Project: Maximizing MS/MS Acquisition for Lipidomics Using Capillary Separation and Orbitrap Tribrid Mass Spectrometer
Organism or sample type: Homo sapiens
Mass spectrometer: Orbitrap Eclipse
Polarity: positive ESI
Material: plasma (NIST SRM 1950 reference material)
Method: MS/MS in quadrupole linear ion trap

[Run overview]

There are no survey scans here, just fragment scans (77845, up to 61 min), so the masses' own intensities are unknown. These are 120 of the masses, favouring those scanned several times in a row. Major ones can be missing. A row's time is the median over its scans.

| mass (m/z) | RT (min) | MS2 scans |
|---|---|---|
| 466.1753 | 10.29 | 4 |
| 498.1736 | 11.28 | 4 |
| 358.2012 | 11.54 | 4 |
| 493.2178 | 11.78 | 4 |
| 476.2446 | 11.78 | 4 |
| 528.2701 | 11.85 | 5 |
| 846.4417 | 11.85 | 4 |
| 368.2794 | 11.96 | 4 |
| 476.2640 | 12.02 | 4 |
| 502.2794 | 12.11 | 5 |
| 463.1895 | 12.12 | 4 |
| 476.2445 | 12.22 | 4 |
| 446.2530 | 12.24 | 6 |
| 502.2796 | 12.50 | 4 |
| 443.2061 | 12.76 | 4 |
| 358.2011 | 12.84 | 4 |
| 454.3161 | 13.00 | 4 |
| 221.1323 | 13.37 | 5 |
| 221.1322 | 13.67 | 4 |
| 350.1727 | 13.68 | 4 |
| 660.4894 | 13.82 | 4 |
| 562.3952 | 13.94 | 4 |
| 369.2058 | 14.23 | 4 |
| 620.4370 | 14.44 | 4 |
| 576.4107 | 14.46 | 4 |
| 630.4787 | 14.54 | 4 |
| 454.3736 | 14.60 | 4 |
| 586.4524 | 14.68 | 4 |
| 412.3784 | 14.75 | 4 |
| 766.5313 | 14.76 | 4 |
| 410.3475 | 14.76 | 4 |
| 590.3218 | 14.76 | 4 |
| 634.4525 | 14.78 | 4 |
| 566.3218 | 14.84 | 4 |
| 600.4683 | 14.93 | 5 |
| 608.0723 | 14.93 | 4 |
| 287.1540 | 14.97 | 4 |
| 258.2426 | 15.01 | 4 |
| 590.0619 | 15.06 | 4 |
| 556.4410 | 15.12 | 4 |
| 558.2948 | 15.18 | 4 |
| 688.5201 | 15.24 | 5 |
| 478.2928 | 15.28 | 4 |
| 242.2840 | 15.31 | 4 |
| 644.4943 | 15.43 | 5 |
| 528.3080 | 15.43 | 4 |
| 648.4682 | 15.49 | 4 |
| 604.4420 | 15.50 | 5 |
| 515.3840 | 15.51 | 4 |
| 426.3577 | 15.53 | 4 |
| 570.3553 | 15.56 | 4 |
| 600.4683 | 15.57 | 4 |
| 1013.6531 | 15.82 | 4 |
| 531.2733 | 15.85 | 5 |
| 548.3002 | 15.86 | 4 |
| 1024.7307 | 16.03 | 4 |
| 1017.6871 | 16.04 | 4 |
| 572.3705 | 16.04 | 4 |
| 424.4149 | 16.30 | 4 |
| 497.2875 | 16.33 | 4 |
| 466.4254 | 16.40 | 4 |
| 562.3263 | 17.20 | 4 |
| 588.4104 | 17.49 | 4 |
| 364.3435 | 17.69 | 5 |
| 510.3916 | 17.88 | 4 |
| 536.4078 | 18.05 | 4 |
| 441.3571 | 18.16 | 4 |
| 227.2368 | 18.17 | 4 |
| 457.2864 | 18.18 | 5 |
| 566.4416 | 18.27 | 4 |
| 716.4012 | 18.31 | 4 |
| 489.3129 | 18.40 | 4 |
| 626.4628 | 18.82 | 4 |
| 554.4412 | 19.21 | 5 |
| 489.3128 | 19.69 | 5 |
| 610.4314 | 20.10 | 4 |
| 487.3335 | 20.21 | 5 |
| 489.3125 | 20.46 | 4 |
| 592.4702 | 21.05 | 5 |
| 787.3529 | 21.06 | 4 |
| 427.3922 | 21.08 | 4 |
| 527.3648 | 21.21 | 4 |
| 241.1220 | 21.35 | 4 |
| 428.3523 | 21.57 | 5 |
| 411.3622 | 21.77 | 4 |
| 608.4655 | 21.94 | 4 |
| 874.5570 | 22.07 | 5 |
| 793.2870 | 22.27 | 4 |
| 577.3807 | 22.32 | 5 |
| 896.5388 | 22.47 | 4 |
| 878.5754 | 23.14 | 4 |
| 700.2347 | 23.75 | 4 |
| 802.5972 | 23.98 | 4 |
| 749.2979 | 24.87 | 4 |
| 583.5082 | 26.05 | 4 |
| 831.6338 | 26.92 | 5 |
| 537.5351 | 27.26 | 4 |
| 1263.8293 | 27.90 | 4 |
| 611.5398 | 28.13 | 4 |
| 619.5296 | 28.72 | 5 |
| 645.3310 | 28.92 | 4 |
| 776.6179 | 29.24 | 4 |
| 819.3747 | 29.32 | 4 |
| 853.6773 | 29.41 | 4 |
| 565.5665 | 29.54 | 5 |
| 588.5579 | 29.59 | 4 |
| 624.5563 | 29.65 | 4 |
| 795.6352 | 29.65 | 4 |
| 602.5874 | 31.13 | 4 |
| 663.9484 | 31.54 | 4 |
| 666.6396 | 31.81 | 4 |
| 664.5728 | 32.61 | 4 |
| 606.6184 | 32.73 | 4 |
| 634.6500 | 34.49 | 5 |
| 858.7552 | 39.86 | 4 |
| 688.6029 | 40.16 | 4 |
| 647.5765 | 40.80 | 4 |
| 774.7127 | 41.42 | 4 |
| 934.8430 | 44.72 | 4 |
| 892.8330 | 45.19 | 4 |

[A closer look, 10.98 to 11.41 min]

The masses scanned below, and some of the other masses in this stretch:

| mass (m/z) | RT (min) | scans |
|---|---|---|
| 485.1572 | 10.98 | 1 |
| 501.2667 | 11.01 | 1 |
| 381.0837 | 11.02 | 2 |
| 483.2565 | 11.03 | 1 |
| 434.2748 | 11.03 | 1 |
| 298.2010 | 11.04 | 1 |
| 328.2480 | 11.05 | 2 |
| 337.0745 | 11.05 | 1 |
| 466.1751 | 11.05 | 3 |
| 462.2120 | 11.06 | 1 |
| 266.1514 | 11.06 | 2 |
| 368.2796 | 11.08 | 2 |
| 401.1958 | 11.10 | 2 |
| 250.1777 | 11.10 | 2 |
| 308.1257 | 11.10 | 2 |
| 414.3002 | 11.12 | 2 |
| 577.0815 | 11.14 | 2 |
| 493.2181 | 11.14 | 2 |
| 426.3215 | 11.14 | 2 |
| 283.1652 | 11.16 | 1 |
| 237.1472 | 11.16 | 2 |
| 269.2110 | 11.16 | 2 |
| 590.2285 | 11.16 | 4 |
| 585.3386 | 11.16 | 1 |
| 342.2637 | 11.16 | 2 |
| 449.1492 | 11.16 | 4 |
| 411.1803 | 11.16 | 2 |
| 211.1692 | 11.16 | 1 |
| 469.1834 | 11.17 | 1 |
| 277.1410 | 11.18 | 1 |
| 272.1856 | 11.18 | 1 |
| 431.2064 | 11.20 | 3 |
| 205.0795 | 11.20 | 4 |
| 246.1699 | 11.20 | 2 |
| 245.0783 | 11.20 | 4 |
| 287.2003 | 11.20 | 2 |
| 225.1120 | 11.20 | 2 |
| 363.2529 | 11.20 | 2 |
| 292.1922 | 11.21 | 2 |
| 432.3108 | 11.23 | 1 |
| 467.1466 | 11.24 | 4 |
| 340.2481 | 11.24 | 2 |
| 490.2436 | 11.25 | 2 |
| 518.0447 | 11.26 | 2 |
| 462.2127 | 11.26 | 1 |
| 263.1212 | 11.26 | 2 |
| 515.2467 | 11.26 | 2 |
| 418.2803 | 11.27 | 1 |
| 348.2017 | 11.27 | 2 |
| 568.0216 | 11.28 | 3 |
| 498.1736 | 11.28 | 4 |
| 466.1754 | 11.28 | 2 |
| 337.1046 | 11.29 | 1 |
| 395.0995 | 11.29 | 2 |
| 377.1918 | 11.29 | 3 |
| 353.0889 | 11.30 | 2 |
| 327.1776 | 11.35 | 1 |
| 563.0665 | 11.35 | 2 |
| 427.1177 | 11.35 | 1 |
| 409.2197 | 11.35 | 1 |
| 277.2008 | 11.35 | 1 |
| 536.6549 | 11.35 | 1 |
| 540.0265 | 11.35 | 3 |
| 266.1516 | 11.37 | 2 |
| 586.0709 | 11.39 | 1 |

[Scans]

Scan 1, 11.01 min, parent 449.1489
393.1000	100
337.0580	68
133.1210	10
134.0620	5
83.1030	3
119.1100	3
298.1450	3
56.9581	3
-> Formula candidates: C20H25N4O6S+ 0.57. Top candidate: [M+H]+ of C20H24N4O6S. Assuming C20H25N4O6S+: assigned product ions: 337.0580 C13H13N4O5S+, 133.1210 C7H17O2+.

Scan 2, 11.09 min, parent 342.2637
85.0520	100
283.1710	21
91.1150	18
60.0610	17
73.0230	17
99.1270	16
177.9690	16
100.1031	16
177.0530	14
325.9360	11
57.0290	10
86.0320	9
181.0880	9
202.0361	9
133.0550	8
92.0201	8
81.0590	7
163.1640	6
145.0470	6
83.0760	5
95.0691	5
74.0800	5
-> Ion formula C19H36NO4+; adduct and structure open. A better scan would help confirm this.

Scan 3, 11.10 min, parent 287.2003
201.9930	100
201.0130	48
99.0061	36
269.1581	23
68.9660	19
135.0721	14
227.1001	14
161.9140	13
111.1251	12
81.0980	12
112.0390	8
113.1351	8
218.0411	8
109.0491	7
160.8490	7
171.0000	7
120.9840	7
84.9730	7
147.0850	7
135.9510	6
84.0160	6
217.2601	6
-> No annotation.

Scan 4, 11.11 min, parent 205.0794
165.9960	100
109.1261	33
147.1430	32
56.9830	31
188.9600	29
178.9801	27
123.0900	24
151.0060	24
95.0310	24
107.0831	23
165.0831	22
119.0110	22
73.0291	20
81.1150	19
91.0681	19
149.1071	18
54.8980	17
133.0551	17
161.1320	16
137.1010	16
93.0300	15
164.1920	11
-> Unassigned.

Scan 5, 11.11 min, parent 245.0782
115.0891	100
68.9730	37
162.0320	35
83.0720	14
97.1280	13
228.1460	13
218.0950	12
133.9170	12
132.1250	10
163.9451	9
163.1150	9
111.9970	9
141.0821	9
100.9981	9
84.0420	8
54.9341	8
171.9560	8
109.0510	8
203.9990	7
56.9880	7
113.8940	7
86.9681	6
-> Best ion formula, uncertain: C12H14NaO4+. A better scan would help confirm this. Some main peaks are unassigned, so the spectrum may be mixed.

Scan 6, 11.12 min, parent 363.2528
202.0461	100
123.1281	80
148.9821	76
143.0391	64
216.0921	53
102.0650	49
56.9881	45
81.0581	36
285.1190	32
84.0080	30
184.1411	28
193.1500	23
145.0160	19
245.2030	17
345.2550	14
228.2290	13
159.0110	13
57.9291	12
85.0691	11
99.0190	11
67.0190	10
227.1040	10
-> Best ion formula, uncertain: C22H35O4+. A better scan would help confirm this. Some main peaks are unassigned, so the spectrum may be mixed.

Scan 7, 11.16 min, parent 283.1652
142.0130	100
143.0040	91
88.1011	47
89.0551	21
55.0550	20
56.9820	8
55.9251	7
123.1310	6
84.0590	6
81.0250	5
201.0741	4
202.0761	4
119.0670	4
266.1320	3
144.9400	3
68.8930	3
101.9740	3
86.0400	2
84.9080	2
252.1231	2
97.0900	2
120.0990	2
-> Best ion formula, uncertain: C14H23N2O4+. A better scan would help confirm this. Some main peaks are unassigned, so the spectrum may be mixed.

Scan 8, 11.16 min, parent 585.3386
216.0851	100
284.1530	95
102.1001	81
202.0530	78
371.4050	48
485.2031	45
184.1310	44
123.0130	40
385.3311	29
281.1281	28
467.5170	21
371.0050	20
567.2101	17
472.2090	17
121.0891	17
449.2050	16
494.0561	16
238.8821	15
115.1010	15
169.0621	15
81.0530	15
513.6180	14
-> Assigned ions: 385.3311 C23H45O4+, 281.1281 C17H17N2O2+, 216.0851 C9H14NO5+. Best ion formula, uncertain: C29H49N2O10+.

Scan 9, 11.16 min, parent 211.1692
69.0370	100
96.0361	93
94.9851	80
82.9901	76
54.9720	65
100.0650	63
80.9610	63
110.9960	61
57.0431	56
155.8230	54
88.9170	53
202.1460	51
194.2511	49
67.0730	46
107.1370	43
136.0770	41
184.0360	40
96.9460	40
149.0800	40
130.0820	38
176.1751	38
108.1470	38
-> Best ion formula, uncertain: C13H23O2+. Some main peaks are unassigned, so the spectrum may be mixed.

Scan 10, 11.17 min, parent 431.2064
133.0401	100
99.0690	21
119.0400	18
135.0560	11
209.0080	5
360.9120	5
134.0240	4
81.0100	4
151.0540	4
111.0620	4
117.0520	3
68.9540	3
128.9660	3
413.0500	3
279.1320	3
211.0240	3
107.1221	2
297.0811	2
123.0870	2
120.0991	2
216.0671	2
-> Ion formula C24H31O7+; adduct and structure open. A better scan would help confirm this. Some main peaks are unassigned, so the spectrum may be mixed.

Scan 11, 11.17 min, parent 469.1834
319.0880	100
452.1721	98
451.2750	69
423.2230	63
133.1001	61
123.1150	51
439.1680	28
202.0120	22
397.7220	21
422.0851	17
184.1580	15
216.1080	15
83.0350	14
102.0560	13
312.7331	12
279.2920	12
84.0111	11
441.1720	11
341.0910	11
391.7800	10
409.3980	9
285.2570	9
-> Best ion formula, uncertain: C24H30NaO8+.

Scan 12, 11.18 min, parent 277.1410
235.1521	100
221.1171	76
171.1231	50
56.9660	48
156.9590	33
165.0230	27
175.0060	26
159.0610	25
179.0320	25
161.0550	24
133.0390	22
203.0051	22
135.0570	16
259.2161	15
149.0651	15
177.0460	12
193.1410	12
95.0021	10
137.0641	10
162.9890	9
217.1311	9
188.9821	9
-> Unassigned.

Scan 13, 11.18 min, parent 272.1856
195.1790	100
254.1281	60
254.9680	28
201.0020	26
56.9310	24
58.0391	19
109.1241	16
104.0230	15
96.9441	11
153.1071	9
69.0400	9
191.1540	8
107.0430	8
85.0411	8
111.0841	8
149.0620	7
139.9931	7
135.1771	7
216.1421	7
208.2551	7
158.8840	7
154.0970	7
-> Best ion formula, uncertain: C14H26NO4+. Some main peaks are unassigned, so the spectrum may be mixed.

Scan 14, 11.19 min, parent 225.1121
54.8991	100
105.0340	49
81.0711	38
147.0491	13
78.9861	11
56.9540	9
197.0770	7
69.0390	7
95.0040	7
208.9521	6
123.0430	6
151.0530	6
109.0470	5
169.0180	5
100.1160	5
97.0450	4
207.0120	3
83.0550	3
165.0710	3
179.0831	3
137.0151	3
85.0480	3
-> Ion formula C12H17O4+; adduct and structure open. A better scan would help confirm this.

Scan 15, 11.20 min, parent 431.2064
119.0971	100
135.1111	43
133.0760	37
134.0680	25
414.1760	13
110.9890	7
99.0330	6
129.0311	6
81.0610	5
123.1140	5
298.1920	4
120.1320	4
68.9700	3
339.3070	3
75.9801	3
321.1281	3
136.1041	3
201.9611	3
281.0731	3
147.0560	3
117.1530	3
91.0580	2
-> Ion formula C24H31O7+; adduct and structure open. A better scan would help confirm this. Some main peaks are unassigned, so the spectrum may be mixed.

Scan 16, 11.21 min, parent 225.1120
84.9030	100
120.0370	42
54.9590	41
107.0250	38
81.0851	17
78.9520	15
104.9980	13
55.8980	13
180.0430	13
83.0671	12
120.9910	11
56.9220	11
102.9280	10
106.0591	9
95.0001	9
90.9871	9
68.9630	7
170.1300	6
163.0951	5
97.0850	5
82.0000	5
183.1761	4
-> Ion formula C12H17O4+; adduct and structure open. A better scan would help confirm this. Some main peaks are unassigned, so the spectrum may be mixed.

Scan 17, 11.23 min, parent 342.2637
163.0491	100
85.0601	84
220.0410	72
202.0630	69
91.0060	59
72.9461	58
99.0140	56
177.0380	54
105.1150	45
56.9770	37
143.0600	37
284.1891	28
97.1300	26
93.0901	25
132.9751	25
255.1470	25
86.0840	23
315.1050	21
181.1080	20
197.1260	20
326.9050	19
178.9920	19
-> Ion formula C19H36NO4+; adduct and structure open. A better scan would help confirm this. Some main peaks are unassigned, so the spectrum may be mixed.

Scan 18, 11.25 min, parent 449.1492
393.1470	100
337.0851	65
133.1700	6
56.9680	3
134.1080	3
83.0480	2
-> Formula candidates: C20H25N4O6S+ 0.53. Top candidate: [M+H]+ of C20H24N4O6S. Assuming C20H25N4O6S+: assigned product ions: 393.1470 C19H25N2O5S+, 337.0851 C15H17N2O5S+.

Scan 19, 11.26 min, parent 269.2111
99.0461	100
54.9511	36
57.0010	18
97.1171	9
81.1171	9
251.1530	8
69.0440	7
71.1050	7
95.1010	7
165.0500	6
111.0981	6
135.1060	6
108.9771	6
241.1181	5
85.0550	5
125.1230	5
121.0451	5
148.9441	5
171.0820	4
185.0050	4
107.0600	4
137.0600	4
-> Best ion formula, uncertain: C16H29O3+. Another ion of the same compound would help confirm this. Some main peaks are unassigned, so the spectrum may be mixed.

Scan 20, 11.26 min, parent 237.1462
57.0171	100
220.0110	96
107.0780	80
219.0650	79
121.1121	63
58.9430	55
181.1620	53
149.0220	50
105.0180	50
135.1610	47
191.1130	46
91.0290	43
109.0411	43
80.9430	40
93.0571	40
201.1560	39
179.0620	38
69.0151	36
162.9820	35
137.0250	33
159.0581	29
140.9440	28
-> Not annotated.

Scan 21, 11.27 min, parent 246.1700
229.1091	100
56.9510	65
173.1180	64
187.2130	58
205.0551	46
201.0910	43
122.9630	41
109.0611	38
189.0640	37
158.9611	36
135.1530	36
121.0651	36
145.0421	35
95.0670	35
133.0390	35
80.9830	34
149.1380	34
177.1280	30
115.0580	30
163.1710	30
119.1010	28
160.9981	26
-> Best ion formula, uncertain: C12H24NO4+. Some main peaks are unassigned, so the spectrum may be mixed.

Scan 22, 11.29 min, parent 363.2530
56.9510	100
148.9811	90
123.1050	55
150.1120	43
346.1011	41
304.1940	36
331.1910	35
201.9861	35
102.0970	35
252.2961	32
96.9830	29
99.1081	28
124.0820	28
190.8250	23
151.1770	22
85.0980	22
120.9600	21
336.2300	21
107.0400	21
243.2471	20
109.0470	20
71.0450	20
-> Best ion formula, uncertain: C22H35O4+. Some main peaks are unassigned, so the spectrum may be mixed.

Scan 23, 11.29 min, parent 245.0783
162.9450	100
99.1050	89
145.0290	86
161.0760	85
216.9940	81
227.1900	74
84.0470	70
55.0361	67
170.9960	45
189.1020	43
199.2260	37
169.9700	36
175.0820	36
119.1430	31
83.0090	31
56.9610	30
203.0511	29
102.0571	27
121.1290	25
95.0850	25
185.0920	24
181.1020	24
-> Best ion formula, uncertain: C12H14NaO4+. A better scan would help confirm this. Some main peaks are unassigned, so the spectrum may be mixed.

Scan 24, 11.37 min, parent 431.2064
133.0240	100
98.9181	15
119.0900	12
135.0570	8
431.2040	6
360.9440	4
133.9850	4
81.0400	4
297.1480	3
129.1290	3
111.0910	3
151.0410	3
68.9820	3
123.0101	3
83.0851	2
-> Ion formula C24H31O7+; adduct and structure open. A better scan would help confirm this. Some main peaks are unassigned, so the spectrum may be mixed.

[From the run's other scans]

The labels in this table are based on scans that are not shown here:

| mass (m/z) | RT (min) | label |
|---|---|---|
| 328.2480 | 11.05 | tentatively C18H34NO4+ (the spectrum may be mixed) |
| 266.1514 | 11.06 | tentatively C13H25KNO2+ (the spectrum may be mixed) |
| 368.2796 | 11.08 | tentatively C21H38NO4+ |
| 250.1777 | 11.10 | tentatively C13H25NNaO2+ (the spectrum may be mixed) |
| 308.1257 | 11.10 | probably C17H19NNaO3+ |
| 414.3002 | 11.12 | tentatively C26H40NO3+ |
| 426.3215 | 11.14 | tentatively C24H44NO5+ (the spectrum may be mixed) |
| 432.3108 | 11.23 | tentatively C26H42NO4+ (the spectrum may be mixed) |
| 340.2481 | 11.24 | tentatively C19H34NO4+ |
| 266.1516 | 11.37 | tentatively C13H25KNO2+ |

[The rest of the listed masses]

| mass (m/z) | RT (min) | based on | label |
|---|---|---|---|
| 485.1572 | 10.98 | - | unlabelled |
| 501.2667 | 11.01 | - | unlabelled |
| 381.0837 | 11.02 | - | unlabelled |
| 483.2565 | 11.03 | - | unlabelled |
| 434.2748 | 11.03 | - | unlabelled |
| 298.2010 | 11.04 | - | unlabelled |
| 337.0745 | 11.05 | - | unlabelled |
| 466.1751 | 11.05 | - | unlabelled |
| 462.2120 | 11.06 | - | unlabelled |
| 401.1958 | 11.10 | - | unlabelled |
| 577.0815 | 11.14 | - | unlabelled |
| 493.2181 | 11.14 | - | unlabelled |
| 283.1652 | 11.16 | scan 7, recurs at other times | tentatively C14H23N2O4+ (the spectrum may be mixed) (perhaps background, or a peak's tail) |
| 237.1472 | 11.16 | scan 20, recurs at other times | unlabelled (perhaps background, or a peak's tail) |
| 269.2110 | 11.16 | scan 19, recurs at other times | tentatively C16H29O3+ (the spectrum may be mixed) (perhaps background, or a peak's tail) |
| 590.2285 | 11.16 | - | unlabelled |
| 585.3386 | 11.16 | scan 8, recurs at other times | tentatively C29H49N2O10+ (perhaps background, or a peak's tail) |
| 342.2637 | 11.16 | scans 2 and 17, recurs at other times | probably C19H36NO4+ (perhaps background, or a peak's tail) |
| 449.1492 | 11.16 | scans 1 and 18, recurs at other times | unlabelled (perhaps background, or a peak's tail) |
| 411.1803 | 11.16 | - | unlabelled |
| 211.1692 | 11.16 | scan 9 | tentatively C13H23O2+ (the spectrum may be mixed) |
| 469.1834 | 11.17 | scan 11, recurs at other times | tentatively C24H30NaO8+ (perhaps background, or a peak's tail) |
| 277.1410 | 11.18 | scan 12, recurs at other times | unlabelled (perhaps background, or a peak's tail) |
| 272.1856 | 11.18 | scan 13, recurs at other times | tentatively C14H26NO4+ (the spectrum may be mixed) (perhaps background, or a peak's tail) |
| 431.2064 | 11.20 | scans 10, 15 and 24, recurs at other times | probably C24H31O7+ (the spectrum may be mixed) (perhaps background, or a peak's tail) |
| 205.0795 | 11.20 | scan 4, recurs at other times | unlabelled (perhaps background, or a peak's tail) |
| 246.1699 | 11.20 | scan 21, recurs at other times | tentatively C12H24NO4+ (the spectrum may be mixed) (perhaps background, or a peak's tail) |
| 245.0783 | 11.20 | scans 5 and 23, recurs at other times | tentatively C12H14NaO4+ (the spectrum may be mixed) (perhaps background, or a peak's tail) |
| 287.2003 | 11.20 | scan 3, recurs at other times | unlabelled (perhaps background, or a peak's tail) |
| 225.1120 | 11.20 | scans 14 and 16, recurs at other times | probably C12H17O4+ (perhaps background, or a peak's tail) |
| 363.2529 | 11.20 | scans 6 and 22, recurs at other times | tentatively C22H35O4+ (the spectrum may be mixed) (perhaps background, or a peak's tail) |
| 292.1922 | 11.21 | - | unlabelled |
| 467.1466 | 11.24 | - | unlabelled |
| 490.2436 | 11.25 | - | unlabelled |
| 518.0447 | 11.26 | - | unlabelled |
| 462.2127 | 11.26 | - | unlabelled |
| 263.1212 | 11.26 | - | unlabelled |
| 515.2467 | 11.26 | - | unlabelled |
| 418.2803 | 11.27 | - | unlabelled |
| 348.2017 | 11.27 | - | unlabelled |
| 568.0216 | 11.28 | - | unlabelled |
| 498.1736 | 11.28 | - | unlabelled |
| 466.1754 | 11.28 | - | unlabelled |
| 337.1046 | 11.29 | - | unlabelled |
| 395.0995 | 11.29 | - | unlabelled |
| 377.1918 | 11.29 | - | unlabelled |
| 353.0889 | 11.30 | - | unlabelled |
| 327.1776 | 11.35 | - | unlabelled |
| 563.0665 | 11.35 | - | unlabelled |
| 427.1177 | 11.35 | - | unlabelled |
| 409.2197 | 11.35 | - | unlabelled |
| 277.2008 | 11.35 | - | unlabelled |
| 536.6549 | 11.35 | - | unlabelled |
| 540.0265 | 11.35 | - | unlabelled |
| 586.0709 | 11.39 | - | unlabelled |